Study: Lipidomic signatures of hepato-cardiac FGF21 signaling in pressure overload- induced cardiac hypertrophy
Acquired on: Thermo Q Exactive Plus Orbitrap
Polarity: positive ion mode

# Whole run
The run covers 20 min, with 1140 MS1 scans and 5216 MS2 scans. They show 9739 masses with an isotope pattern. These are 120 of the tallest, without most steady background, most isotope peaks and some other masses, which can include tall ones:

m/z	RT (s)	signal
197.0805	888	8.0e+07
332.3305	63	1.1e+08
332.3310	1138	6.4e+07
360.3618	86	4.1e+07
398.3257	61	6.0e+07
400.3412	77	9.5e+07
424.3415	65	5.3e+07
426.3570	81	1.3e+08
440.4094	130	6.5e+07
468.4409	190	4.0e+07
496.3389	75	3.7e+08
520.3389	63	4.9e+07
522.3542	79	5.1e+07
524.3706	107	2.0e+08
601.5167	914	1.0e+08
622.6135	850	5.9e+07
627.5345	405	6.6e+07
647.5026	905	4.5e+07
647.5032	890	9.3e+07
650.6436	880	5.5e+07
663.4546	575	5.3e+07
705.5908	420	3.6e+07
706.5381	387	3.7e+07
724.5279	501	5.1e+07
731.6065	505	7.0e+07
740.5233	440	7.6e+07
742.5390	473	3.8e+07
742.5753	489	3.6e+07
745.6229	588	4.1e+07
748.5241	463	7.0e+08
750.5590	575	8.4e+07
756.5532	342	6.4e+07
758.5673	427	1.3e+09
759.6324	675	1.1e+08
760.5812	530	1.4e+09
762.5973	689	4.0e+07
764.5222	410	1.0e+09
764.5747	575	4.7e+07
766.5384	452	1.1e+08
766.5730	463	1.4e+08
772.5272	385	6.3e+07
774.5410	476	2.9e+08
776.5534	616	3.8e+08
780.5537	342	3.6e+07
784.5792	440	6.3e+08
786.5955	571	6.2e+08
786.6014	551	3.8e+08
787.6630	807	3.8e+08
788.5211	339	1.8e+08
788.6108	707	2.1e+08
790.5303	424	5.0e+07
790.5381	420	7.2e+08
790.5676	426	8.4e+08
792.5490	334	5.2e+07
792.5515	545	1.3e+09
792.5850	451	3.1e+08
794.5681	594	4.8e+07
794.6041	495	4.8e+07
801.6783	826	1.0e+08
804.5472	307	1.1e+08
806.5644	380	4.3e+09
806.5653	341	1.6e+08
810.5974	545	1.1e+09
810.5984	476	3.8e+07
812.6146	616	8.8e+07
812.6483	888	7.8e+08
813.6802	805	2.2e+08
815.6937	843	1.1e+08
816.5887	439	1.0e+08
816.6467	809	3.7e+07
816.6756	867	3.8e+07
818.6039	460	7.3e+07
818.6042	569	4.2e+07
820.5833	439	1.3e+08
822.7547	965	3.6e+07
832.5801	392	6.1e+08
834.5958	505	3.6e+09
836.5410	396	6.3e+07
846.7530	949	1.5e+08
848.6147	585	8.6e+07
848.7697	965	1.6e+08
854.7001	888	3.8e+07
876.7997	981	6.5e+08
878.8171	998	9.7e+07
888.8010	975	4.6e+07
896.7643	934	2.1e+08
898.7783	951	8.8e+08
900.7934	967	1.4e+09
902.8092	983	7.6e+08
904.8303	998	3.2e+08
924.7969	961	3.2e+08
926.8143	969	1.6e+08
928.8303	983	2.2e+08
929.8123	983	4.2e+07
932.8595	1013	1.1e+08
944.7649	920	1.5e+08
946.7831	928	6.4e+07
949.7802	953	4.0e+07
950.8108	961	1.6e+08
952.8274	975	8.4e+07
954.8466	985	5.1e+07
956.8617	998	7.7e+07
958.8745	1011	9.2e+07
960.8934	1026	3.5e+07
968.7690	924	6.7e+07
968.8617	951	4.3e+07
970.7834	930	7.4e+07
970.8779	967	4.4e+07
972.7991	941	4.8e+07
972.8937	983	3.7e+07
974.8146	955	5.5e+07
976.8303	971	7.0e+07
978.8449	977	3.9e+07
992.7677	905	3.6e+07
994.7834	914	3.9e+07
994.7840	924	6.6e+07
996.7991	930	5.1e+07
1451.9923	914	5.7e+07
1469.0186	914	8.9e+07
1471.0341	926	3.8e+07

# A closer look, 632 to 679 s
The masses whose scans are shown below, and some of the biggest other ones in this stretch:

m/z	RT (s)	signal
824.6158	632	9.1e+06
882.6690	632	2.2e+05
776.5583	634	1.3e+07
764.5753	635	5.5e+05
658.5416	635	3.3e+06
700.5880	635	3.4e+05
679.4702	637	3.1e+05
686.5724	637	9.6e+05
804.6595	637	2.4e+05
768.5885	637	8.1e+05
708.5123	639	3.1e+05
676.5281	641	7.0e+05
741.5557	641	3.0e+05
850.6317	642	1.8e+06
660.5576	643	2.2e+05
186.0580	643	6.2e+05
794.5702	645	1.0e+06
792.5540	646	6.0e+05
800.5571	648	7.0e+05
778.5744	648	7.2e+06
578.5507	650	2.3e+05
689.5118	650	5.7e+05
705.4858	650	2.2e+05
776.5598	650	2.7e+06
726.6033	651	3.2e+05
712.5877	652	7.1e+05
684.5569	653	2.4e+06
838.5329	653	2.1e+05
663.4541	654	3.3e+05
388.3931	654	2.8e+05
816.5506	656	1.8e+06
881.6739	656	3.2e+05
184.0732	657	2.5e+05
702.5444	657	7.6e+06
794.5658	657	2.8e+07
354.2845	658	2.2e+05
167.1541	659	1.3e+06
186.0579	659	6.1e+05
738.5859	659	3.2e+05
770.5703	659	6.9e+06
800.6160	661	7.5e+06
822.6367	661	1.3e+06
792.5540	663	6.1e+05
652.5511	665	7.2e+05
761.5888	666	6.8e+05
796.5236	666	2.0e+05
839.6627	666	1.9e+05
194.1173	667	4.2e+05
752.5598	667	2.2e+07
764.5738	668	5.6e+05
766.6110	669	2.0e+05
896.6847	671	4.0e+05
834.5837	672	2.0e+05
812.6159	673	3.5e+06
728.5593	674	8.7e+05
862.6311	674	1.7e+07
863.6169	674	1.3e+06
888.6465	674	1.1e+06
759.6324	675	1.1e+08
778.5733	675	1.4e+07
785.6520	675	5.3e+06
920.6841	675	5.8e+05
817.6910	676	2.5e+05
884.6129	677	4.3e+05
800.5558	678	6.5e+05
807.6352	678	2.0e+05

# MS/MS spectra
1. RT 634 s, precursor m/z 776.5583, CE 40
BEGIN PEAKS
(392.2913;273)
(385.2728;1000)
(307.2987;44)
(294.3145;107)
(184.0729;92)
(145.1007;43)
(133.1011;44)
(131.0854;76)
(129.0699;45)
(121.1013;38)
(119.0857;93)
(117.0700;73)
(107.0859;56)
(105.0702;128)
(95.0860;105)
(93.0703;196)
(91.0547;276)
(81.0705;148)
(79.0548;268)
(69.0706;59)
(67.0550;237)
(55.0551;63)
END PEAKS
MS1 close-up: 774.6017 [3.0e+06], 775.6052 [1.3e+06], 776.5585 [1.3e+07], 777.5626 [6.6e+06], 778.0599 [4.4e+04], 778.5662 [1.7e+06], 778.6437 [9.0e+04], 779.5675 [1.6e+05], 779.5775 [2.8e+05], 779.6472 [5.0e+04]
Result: Ion formula probably C45H79NO7P+. Likely class: Glycerophospholipids.
Fragment ions:
  m/z 55.0551 C4H7+
  m/z 67.0550 C5H7+
  m/z 69.0706 C5H9+
  m/z 79.0548 C6H7+
  m/z 81.0705 C6H9+
  m/z 91.0547 C7H7+
  m/z 93.0703 C7H9+
  m/z 95.0860 C7H11+
  m/z 105.0702 C8H9+
  m/z 107.0859 C8H11+
  m/z 117.0700 C9H9+
  m/z 119.0857 C9H11+
  m/z 129.0699 C10H9+
  m/z 131.0854 C10H11+
  m/z 133.1011 C10H13+
  m/z 145.1007 C11H13+
  m/z 184.0729 C5H15NO4P+
  m/z 307.2987 C21H39O+
  m/z 392.2913 C20H43NO4P+

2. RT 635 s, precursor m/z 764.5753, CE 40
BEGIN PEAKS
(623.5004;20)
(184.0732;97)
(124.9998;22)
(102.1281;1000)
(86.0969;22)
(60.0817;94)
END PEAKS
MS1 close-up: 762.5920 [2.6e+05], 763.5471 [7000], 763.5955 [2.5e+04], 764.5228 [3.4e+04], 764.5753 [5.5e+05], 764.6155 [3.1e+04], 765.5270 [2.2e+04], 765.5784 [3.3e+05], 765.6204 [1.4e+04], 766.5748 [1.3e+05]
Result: Low-mass fragments fit 102.1281 C6H16N+, 60.0817 C3H10N+.

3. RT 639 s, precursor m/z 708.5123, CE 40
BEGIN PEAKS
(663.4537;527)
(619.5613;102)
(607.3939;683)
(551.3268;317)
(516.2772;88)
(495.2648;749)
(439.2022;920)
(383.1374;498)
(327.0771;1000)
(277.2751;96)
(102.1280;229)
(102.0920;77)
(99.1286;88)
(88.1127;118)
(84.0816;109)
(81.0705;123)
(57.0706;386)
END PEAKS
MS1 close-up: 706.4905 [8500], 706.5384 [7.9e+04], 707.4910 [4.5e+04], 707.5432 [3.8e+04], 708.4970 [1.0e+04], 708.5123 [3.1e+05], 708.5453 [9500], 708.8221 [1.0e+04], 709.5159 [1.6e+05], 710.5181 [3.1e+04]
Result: Low-mass fragments fit 102.1280 C6H16N+, 102.0920 C5H12NO+, 88.1127 C5H14N+, 84.0816 C5H10N+, 81.0705 C6H9+, 57.0706 C4H9+.

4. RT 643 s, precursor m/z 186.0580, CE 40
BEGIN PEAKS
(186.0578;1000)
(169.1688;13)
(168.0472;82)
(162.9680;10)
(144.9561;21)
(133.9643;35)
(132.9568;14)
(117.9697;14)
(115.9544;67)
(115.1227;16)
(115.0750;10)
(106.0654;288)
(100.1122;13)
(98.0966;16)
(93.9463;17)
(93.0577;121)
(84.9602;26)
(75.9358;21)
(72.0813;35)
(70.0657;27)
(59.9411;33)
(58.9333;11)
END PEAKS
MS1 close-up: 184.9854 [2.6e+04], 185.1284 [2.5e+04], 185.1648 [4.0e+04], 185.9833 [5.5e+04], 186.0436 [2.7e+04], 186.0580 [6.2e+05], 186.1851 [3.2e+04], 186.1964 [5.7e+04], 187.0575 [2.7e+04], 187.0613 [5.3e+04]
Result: Ion formula probably C8H12NO2S+. This spectrum alone may not be enough to confirm it.
Fragment ions:
  m/z 70.0657 C4H8N+ loss of C4H4O2S
  m/z 72.0813 C4H10N+ loss of C4H2O2S
  m/z 93.0577 C6H7N+•
  m/z 98.0966 C6H12N+ loss of C2O2S
  m/z 106.0654 C7H8N+ loss of CH4O2S
  m/z 186.0578 C8H12NO2S+ (precursor)

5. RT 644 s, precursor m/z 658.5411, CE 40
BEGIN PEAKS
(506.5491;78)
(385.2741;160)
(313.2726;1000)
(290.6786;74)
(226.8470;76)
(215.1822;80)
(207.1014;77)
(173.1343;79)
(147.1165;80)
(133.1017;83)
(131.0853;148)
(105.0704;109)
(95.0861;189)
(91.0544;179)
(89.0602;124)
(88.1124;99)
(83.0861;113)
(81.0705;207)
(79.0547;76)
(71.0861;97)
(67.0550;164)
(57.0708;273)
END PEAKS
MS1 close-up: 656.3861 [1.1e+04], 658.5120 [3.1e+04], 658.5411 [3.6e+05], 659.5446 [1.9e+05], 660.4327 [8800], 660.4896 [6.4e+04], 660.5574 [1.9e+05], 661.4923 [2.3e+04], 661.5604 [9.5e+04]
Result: The ion is C41H72NO5+.
Fragment ions:
  m/z 57.0708 C4H9+
  m/z 67.0550 C5H7+
  m/z 71.0861 C5H11+
  m/z 79.0547 C6H7+
  m/z 81.0705 C6H9+
  m/z 83.0861 C6H11+
  m/z 91.0544 C7H7+
  m/z 95.0861 C7H11+
  m/z 105.0704 C8H9+
  m/z 131.0853 C10H11+
  m/z 133.1017 C10H13+
  m/z 147.1165 C11H15+
  m/z 207.1014 C12H15O3+
  m/z 385.2741 C25H37O3+

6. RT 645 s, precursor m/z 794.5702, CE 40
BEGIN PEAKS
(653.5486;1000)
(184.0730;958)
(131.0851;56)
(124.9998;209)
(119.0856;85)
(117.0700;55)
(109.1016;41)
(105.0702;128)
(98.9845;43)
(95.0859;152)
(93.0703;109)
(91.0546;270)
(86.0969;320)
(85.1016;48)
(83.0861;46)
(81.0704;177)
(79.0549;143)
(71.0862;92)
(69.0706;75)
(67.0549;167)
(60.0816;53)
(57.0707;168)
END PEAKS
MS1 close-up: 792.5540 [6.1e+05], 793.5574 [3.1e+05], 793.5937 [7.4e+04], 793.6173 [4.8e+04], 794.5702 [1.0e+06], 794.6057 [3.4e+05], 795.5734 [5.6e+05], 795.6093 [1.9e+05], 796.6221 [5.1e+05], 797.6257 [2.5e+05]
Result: The ion is C45H81NO8P+. Likely class: Glycerophospholipids.
Fragment ions:
  m/z 57.0707 C4H9+
  m/z 60.0816 C3H10N+
  m/z 67.0549 C5H7+
  m/z 69.0706 C5H9+
  m/z 71.0862 C5H11+
  m/z 79.0549 C6H7+
  m/z 81.0704 C6H9+
  m/z 83.0861 C6H11+
  m/z 85.1016 C6H13+
  m/z 86.0969 C5H12N+
  m/z 91.0546 C7H7+
  m/z 93.0703 C7H9+
  m/z 95.0859 C7H11+
  m/z 98.9845 H4O4P+
  m/z 105.0702 C8H9+
  m/z 109.1016 C8H13+
  m/z 117.0700 C9H9+
  m/z 119.0856 C9H11+
  m/z 124.9998 C2H6O4P+
  m/z 131.0851 C10H11+
  m/z 184.0730 C5H15NO4P+

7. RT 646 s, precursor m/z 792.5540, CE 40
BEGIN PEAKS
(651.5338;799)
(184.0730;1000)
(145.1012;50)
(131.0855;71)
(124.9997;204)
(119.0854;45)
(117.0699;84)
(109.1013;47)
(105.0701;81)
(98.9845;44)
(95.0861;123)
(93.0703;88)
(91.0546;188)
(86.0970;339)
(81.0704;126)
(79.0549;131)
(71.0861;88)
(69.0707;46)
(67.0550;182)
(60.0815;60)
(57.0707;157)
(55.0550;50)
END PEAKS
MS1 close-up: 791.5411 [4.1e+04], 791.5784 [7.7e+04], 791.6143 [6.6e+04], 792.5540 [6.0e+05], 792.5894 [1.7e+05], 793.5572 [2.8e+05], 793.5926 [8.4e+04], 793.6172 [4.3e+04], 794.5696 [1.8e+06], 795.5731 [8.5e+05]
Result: Ion formula probably C45H79NO8P+. Likely class: Glycerophospholipids.
Fragment ions:
  m/z 55.0550 C4H7+
  m/z 57.0707 C4H9+
  m/z 60.0815 C3H10N+
  m/z 67.0550 C5H7+
  m/z 69.0707 C5H9+
  m/z 71.0861 C5H11+
  m/z 79.0549 C6H7+
  m/z 81.0704 C6H9+
  m/z 86.0970 C5H12N+
  m/z 91.0546 C7H7+
  m/z 93.0703 C7H9+
  m/z 95.0861 C7H11+
  m/z 98.9845 H4O4P+
  m/z 105.0701 C8H9+
  m/z 109.1013 C8H13+
  m/z 117.0699 C9H9+
  m/z 119.0854 C9H11+
  m/z 124.9997 C2H6O4P+
  m/z 131.0855 C10H11+
  m/z 145.1012 C11H13+
  m/z 184.0730 C5H15NO4P+

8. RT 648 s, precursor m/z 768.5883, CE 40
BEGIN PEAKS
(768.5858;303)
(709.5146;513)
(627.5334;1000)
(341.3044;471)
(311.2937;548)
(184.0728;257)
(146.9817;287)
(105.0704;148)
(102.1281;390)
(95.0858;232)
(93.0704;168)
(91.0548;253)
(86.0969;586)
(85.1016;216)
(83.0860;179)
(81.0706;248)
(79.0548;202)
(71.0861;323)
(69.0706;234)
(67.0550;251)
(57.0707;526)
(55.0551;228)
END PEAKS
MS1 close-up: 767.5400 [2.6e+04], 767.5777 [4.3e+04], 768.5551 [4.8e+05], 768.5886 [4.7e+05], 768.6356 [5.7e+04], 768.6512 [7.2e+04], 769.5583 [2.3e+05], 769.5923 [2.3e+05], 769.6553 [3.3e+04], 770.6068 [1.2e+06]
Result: Neutral losses: C3H9N to 709.5146. Low-mass fragments fit 105.0704 C8H9+, 102.1281 C6H16N+, 95.0858 C7H11+, 93.0704 C7H9+, 91.0548 C7H7+, 86.0969 C5H12N+, 85.1016 C6H13+, 83.0860 C6H11+, 81.0706 C6H9+, 79.0548 C6H7+, 71.0861 C5H11+, 69.0706 C5H9+, 67.0550 C5H7+, 57.0707 C4H9+, 55.0551 C4H7+. The spectrum may be mixed.

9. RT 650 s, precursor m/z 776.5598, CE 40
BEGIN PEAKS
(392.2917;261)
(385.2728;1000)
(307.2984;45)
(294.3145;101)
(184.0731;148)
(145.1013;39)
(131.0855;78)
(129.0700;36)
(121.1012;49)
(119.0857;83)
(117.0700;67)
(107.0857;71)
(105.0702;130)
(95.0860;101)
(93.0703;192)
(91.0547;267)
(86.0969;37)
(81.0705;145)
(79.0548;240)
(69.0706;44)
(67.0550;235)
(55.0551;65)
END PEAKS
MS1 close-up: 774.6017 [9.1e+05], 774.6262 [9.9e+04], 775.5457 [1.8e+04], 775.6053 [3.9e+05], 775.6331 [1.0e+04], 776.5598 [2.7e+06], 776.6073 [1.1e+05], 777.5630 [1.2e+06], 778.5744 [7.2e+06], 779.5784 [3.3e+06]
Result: Ion formula probably C45H79NO7P+.
Fragment ions:
  m/z 55.0551 C4H7+
  m/z 67.0550 C5H7+
  m/z 69.0706 C5H9+
  m/z 79.0548 C6H7+
  m/z 81.0705 C6H9+
  m/z 91.0547 C7H7+
  m/z 93.0703 C7H9+
  m/z 95.0860 C7H11+
  m/z 105.0702 C8H9+
  m/z 107.0857 C8H11+
  m/z 117.0700 C9H9+
  m/z 119.0857 C9H11+
  m/z 121.1012 C9H13+
  m/z 131.0855 C10H11+
  m/z 184.0731 C5H15NO4P+
  m/z 392.2917 C20H43NO4P+

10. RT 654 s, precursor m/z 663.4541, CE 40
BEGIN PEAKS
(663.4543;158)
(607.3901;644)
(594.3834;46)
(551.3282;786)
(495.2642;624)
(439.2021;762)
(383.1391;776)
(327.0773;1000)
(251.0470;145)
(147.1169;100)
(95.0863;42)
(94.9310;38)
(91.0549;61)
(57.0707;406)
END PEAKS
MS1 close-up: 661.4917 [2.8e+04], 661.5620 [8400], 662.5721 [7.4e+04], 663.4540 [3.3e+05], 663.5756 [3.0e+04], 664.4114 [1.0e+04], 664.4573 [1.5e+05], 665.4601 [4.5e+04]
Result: Low-mass fragments fit 147.1169 C11H15+, 91.0549 C7H7+, 57.0707 C4H9+.

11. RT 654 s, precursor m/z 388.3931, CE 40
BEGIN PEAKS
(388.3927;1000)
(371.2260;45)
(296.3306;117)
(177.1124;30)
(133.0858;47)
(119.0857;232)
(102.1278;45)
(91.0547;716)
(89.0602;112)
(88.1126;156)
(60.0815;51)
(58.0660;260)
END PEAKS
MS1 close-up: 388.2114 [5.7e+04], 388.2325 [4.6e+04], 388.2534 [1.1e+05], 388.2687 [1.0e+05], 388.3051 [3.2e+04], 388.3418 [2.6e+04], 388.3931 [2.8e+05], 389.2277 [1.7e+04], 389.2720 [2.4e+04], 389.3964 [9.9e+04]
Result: Likely N-Benzyldimethylstearyl ammonium, CCCCCCCCCCCCCCCCCC[N+](C)(C)Cc1ccccc1 or a close isomer (C27H50N, [M]+). The spectrum may be mixed.
Fragment ions:
  m/z 58.0660 C3H8N+
  m/z 60.0815 C3H10N+
  m/z 88.1126 C5H14N+
  m/z 91.0547 C7H7+
  m/z 102.1278 C6H16N+
  m/z 119.0857 C9H11+
  m/z 296.3306 C20H42N+ loss of C7H8
  m/z 388.3927 C27H50N+ (precursor)

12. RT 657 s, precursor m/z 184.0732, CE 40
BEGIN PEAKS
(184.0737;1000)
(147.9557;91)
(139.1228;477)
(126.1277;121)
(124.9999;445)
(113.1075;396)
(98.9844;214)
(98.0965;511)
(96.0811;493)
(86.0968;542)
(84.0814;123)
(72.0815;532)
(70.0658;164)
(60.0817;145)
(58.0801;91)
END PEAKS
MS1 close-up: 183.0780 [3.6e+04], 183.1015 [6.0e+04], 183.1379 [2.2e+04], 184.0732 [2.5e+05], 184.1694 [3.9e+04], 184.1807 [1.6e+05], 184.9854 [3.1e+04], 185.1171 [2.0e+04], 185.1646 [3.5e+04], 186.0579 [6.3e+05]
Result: The ion is C5H15NO4P+. Possibly formed in the source.

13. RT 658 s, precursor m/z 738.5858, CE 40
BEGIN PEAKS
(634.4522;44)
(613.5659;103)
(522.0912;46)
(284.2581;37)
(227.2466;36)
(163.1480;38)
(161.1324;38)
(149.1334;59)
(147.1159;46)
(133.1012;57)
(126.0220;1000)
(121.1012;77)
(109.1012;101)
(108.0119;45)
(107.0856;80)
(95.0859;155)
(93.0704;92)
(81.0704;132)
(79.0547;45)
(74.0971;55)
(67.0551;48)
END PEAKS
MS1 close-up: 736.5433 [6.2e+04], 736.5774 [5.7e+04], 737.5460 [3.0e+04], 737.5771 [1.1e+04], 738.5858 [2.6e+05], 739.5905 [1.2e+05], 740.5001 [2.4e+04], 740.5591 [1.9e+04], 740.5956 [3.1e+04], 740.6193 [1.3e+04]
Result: Low-mass fragments fit 149.1334 C11H17+, 133.1012 C10H13+, 121.1012 C9H13+, 109.1012 C8H13+, 107.0856 C8H11+, 95.0859 C7H11+, 93.0704 C7H9+, 81.0704 C6H9+, 74.0971 C4H12N+.

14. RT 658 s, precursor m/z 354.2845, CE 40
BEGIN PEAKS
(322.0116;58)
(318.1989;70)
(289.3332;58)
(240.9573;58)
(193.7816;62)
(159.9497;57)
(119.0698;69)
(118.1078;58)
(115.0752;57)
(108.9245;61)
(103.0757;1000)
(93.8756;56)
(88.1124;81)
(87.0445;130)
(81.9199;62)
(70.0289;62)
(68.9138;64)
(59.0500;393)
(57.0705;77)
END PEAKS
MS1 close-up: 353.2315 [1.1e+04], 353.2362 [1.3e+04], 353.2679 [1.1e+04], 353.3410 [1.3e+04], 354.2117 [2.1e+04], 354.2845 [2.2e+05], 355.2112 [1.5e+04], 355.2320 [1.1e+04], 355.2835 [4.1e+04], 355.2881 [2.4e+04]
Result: Ion C17H40NO6+, likely [M+NH4]+ of C17H36O6; structure open. Likely class: Organooxygen compounds.
Fragment ions:
  m/z 57.0705 C4H9+
  m/z 59.0500 C3H7O+
  m/z 87.0445 C4H7O2+
  m/z 103.0757 C5H11O2+
  m/z 115.0752 C6H11O2+
  m/z 119.0698 C5H11O3+
Ranked candidates for C17H36O6 [M+NH4]+:
  23% CCCCOCCOCCOCOCCOCCOCCCC
  77% other

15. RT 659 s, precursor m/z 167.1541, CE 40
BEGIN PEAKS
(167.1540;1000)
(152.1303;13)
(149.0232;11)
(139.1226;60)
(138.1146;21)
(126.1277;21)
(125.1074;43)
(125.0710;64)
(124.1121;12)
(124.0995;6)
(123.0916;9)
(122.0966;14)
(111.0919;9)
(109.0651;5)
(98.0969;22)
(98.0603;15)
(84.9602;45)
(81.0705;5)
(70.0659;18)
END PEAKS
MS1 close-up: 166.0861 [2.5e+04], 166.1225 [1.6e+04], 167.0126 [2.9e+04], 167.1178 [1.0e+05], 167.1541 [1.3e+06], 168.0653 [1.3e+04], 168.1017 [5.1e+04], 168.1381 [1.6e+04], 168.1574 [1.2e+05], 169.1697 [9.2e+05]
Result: The ion is C10H19N2+.
Fragment ions:
  m/z 70.0659 C4H8N+ loss of C6H11N
  m/z 81.0705 C6H9+ loss of C4H10N2
  m/z 98.0969 C6H12N+ loss of C4H7N
  m/z 111.0919 C6H11N2+ loss of C4H8
  m/z 122.0966 C8H12N+ loss of C2H7N
  m/z 123.0916 C7H11N2+ loss of C3H8
  m/z 124.1121 C8H14N+ loss of C2H5N
  m/z 125.1074 C7H13N2+ loss of C3H6
  m/z 126.1277 C8H16N+ loss of C2H3N
  m/z 139.1226 C8H15N2+ loss of C2H4
  m/z 167.1540 C10H19N2+ (precursor)

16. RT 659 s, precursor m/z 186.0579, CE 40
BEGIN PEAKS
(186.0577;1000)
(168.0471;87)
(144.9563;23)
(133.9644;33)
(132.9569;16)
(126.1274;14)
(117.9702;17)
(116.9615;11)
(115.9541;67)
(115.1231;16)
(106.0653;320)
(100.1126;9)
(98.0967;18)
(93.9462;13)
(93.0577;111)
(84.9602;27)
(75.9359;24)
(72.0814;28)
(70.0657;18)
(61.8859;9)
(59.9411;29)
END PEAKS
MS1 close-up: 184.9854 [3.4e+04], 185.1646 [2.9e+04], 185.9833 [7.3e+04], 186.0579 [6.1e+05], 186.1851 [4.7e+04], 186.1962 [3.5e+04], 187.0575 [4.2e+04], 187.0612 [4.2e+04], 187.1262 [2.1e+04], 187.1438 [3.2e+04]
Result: Ion formula probably C8H12NO2S+. This spectrum alone may not be enough to confirm it.
Fragment ions:
  m/z 70.0657 C4H8N+ loss of C4H4O2S
  m/z 72.0814 C4H10N+ loss of C4H2O2S
  m/z 93.0577 C6H7N+•
  m/z 98.0967 C6H12N+ loss of C2O2S
  m/z 106.0653 C7H8N+ loss of CH4O2S
  m/z 186.0577 C8H12NO2S+ (precursor)

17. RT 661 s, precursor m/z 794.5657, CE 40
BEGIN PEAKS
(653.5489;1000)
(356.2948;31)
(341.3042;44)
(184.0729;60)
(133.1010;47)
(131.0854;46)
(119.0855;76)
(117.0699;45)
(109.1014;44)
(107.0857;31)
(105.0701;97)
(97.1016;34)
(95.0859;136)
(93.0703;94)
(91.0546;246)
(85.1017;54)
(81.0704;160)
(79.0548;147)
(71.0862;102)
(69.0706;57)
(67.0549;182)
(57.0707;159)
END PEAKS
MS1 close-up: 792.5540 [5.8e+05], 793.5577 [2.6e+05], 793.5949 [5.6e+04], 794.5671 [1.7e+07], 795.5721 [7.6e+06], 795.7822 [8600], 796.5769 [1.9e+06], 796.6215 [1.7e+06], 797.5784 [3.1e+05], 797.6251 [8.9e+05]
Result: The ion is C45H81NO8P+.
Fragment ions:
  m/z 57.0707 C4H9+
  m/z 67.0549 C5H7+
  m/z 69.0706 C5H9+
  m/z 71.0862 C5H11+
  m/z 79.0548 C6H7+
  m/z 81.0704 C6H9+
  m/z 85.1017 C6H13+
  m/z 91.0546 C7H7+
  m/z 93.0703 C7H9+
  m/z 95.0859 C7H11+
  m/z 105.0701 C8H9+
  m/z 109.1014 C8H13+
  m/z 117.0699 C9H9+
  m/z 119.0855 C9H11+
  m/z 131.0854 C10H11+
  m/z 133.1010 C10H13+
  m/z 184.0729 C5H15NO4P+
  m/z 341.3042 C21H41O3+

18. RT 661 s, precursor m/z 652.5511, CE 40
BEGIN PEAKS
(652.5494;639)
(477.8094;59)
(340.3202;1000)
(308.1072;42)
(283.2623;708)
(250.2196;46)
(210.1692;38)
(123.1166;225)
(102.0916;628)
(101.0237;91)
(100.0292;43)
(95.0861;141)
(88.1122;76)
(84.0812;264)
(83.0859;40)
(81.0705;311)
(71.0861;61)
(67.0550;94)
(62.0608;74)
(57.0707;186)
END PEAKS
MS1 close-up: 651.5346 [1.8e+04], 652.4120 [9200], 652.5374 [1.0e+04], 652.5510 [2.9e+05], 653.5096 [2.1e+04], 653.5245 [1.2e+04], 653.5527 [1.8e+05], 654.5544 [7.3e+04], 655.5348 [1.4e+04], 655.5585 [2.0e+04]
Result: Ranked ion formulas (unconfirmed): C39H74NO6+, score 0.82. Under C39H74NO6+: fragment formulas: 340.3202 C21H42NO2+, 283.2623 C18H35O2+, 123.1166 C9H15+, 101.0237 C4H5O3+, 95.0861 C7H11+, 81.0705 C6H9+, 71.0861 C5H11+, 67.0550 C5H7+, 57.0707 C4H9+.

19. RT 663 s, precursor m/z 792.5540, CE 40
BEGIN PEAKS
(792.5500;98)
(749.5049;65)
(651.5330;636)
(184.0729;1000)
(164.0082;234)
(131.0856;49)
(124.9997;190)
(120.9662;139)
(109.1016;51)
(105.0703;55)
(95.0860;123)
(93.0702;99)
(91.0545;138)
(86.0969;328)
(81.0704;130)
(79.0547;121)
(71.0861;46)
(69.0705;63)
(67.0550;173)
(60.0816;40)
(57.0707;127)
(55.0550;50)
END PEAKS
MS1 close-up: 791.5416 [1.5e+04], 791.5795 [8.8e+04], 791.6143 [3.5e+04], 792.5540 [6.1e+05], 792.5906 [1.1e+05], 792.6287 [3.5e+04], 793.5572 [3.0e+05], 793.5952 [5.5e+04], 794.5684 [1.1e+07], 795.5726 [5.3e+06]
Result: Ion formula probably C45H79NO8P+. Likely class: Glycerophospholipids.
Fragment ions:
  m/z 55.0550 C4H7+
  m/z 57.0707 C4H9+
  m/z 60.0816 C3H10N+
  m/z 67.0550 C5H7+
  m/z 69.0705 C5H9+
  m/z 71.0861 C5H11+
  m/z 79.0547 C6H7+
  m/z 81.0704 C6H9+
  m/z 86.0969 C5H12N+
  m/z 91.0545 C7H7+
  m/z 93.0702 C7H9+
  m/z 95.0860 C7H11+
  m/z 105.0703 C8H9+
  m/z 109.1016 C8H13+
  m/z 124.9997 C2H6O4P+
  m/z 131.0856 C10H11+
  m/z 184.0729 C5H15NO4P+
  m/z 792.5500 C45H79NO8P+ (precursor)

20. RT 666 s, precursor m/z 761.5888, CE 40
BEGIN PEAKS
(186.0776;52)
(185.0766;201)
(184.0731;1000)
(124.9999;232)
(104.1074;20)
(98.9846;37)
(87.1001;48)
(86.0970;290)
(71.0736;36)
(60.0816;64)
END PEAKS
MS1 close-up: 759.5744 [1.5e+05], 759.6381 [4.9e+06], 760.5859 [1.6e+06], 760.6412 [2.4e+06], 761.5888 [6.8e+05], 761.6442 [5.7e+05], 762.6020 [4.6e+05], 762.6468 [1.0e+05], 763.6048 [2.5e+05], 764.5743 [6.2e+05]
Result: The ion is C42H83NO8P+. Likely class: Glycerophospholipids. What was isolated is the M+1 isotope of that ion.

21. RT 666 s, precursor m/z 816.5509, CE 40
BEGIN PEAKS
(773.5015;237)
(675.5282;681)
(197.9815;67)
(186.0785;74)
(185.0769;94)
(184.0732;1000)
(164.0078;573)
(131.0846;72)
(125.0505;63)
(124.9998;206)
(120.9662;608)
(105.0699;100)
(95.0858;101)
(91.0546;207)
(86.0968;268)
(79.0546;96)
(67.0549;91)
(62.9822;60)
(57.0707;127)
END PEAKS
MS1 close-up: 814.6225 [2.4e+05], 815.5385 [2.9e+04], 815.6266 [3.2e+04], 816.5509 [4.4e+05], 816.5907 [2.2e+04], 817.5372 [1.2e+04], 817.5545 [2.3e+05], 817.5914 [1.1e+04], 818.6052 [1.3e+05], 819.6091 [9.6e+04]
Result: Ion formula probably C45H80NNaO8P+. Likely class: Glycerophospholipids.
Fragment ions:
  m/z 57.0707 C4H9+
  m/z 67.0549 C5H7+
  m/z 79.0546 C6H7+
  m/z 86.0968 C5H12N+
  m/z 91.0546 C7H7+
  m/z 95.0858 C7H11+
  m/z 105.0699 C8H9+
  m/z 164.0078 C6H5NaO4+•
  m/z 197.9815 C3H5NO7P+
  m/z 773.5015 C42H73NNaO8P+•

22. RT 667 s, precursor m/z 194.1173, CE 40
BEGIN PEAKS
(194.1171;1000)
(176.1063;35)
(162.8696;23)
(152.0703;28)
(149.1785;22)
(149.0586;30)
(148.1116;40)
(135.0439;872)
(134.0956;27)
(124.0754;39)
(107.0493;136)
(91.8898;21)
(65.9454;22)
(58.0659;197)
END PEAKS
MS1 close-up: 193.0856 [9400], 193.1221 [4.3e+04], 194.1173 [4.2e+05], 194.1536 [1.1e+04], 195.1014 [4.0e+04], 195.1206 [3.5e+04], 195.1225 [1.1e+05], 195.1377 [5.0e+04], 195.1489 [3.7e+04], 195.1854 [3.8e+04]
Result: [M]+ of C11H16NO2; best candidate, uncertain: (4-carboxyphenyl)methyl-trimethylazanium, C[N+](C)(C)Cc1ccc(C(=O)O)cc1.
Fragment ions:
  m/z 58.0659 C3H8N+ loss of C8H8O2
  m/z 107.0493 C7H7O+ loss of C4H9NO
  m/z 124.0754 C7H10NO+ loss of C4H6O
  m/z 135.0439 C8H7O2+ loss of C3H9N
  m/z 148.1116 C10H14N+ loss of CH2O2
  m/z 194.1171 C11H16NO2+ (precursor)
Ranked candidates for C11H16NO2 [M]+:
  56% (4-carboxyphenyl)methyl-trimethylazanium, C[N+](C)(C)Cc1ccc(C(=O)O)cc1
  6% (3-carboxyphenyl)methyl-trimethylazanium, C[N+](C)(C)Cc1cccc(C(=O)O)c1
  38% other

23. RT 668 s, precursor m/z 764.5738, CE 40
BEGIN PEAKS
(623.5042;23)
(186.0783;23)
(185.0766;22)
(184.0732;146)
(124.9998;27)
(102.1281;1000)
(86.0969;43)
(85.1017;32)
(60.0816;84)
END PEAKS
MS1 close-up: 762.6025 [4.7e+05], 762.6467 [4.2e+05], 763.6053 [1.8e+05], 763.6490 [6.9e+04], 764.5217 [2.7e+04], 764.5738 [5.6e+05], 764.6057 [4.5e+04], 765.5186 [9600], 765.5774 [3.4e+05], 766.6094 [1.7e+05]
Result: Low-mass fragments fit 102.1281 C6H16N+, 60.0816 C3H10N+.

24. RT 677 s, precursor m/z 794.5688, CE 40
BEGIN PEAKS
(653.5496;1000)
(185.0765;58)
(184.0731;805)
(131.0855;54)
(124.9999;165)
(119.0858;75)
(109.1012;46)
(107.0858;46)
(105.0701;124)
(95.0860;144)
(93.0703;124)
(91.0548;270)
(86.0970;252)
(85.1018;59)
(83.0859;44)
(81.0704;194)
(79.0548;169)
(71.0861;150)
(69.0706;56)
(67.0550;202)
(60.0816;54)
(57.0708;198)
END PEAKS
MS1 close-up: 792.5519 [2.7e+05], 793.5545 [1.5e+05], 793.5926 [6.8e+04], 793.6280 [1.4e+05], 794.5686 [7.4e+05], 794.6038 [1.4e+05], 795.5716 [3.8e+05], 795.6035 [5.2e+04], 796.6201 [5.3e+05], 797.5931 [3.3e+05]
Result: Elutes with scan 21, and together they fit one molecule, C45H80NO8P, as [M+Na]+ there and [M+H]+ here. That would make the ion C45H81NO8P+.
Fragment ions:
  m/z 57.0708 C4H9+
  m/z 60.0816 C3H10N+
  m/z 67.0550 C5H7+
  m/z 69.0706 C5H9+
  m/z 71.0861 C5H11+
  m/z 79.0548 C6H7+
  m/z 81.0704 C6H9+
  m/z 83.0859 C6H11+
  m/z 85.1018 C6H13+
  m/z 86.0970 C5H12N+
  m/z 91.0548 C7H7+
  m/z 93.0703 C7H9+
  m/z 95.0860 C7H11+
  m/z 105.0701 C8H9+
  m/z 107.0858 C8H11+
  m/z 109.1012 C8H13+
  m/z 119.0858 C9H11+
  m/z 124.9999 C2H6O4P+
  m/z 131.0855 C10H11+
  m/z 184.0731 C5H15NO4P+

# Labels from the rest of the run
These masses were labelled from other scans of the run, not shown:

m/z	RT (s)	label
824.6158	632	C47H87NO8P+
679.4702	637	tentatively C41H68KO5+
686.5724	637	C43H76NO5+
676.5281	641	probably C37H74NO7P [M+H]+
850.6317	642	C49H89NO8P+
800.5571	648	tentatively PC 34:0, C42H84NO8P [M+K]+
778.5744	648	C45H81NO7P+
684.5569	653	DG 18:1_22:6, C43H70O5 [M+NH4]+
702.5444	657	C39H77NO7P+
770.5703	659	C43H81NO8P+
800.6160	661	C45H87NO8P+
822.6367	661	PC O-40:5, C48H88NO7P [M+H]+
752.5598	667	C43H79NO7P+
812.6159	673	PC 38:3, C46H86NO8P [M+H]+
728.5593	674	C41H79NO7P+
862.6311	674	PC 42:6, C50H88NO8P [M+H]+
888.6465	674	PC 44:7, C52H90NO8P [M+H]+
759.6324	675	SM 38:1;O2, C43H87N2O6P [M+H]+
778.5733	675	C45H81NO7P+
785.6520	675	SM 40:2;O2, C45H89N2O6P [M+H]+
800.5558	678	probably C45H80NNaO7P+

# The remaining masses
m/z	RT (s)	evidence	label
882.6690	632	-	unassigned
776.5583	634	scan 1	tentatively C45H79NO7P+
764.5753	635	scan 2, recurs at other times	unassigned (perhaps background, or a peak's tail)
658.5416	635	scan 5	C41H72NO5+
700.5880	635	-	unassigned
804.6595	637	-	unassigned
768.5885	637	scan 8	unassigned
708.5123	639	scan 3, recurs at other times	unassigned (perhaps background, or a peak's tail)
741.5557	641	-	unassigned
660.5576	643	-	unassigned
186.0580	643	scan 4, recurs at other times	tentatively C8H12NO2S+ (perhaps background, or a peak's tail)
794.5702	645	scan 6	C45H81NO8P+
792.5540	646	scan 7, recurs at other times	tentatively C45H79NO8P+ (perhaps background, or a peak's tail)
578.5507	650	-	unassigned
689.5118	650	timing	probably [M+Na]+ of the molecule that gives 684.5569 (DG 18:1_22:6)
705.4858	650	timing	probably [M+K]+ of the molecule that gives 684.5569 (DG 18:1_22:6)
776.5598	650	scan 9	tentatively C45H79NO7P+
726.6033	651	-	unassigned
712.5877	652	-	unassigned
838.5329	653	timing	probably [M+2Na-H]+ of the molecule that gives 816.5506 (tentatively C45H80NO8P)
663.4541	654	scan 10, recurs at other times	unassigned (perhaps background, or a peak's tail)
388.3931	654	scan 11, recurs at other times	likely N-Benzyldimethylstearyl ammonium or an isomer, C27H50N [M]+ (the spectrum may be mixed), usually a lab contaminant (perhaps background, or a peak's tail)
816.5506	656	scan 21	tentatively C45H80NNaO8P+, which with 794.5658 and 838.5329 fits [M+Na]+ of C45H80NO8P
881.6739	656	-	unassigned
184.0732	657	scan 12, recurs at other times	probably C5H15NO4P+ (perhaps background, or a peak's tail)
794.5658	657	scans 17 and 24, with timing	probably [M+H]+ of the molecule that gives 816.5506 (tentatively C45H80NO8P)
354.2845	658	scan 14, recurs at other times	probably C17H36O6 [M+NH4]+ (perhaps background, or a peak's tail)
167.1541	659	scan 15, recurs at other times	C10H19N2+ (perhaps background, or a peak's tail)
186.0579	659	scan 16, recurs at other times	tentatively C8H12NO2S+ (perhaps background, or a peak's tail)
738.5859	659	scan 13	unassigned
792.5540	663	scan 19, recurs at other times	tentatively C45H79NO8P+ (perhaps background, or a peak's tail)
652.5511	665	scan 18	unassigned
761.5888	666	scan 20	perhaps an isotope peak of C42H83NO8P+
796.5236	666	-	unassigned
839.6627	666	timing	probably [M+NH4]+ of the molecule that gives 822.6367 (PC O-40:5)
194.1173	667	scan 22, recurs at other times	tentatively (4-carboxyphenyl)methyl-trimethylazanium, C11H16NO2 [M]+, usually a lab contaminant (perhaps background, or a peak's tail)
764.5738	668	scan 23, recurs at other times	unassigned (perhaps background, or a peak's tail)
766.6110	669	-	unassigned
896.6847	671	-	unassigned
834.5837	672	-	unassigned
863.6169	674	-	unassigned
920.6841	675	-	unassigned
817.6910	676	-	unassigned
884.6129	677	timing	probably [M+Na]+ of the molecule that gives 862.6311 (PC 42:6)
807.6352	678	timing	probably [M+Na]+ of the molecule that gives 785.6520 (SM 40:2;O2)

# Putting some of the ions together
- At 653 s, 3 masses probably come from one molecule, DG 18:1_22:6 (C43H70O5): 684.5569 [M+NH4]+, 689.5118 [M+Na]+ and 705.4858 [M+K]+.
- At 656 s, 3 masses probably come from one molecule, C45H80NO8P: 816.5506 [M+Na]+, 794.5658 [M+H]+ and 838.5329 [M+2Na-H]+.
- At 661 s, 2 masses probably come from one molecule, PC O-40:5 (C48H88NO7P): 822.6367 [M+H]+ and 839.6627 [M+NH4]+.
- At 674 s, 2 masses probably come from one molecule, PC 42:6 (C50H88NO8P): 862.6311 [M+H]+ and 884.6129 [M+Na]+.
- At 675 s, 2 masses probably come from one molecule, SM 40:2;O2 (C45H89N2O6P): 785.6520 [M+H]+ and 807.6352 [M+Na]+.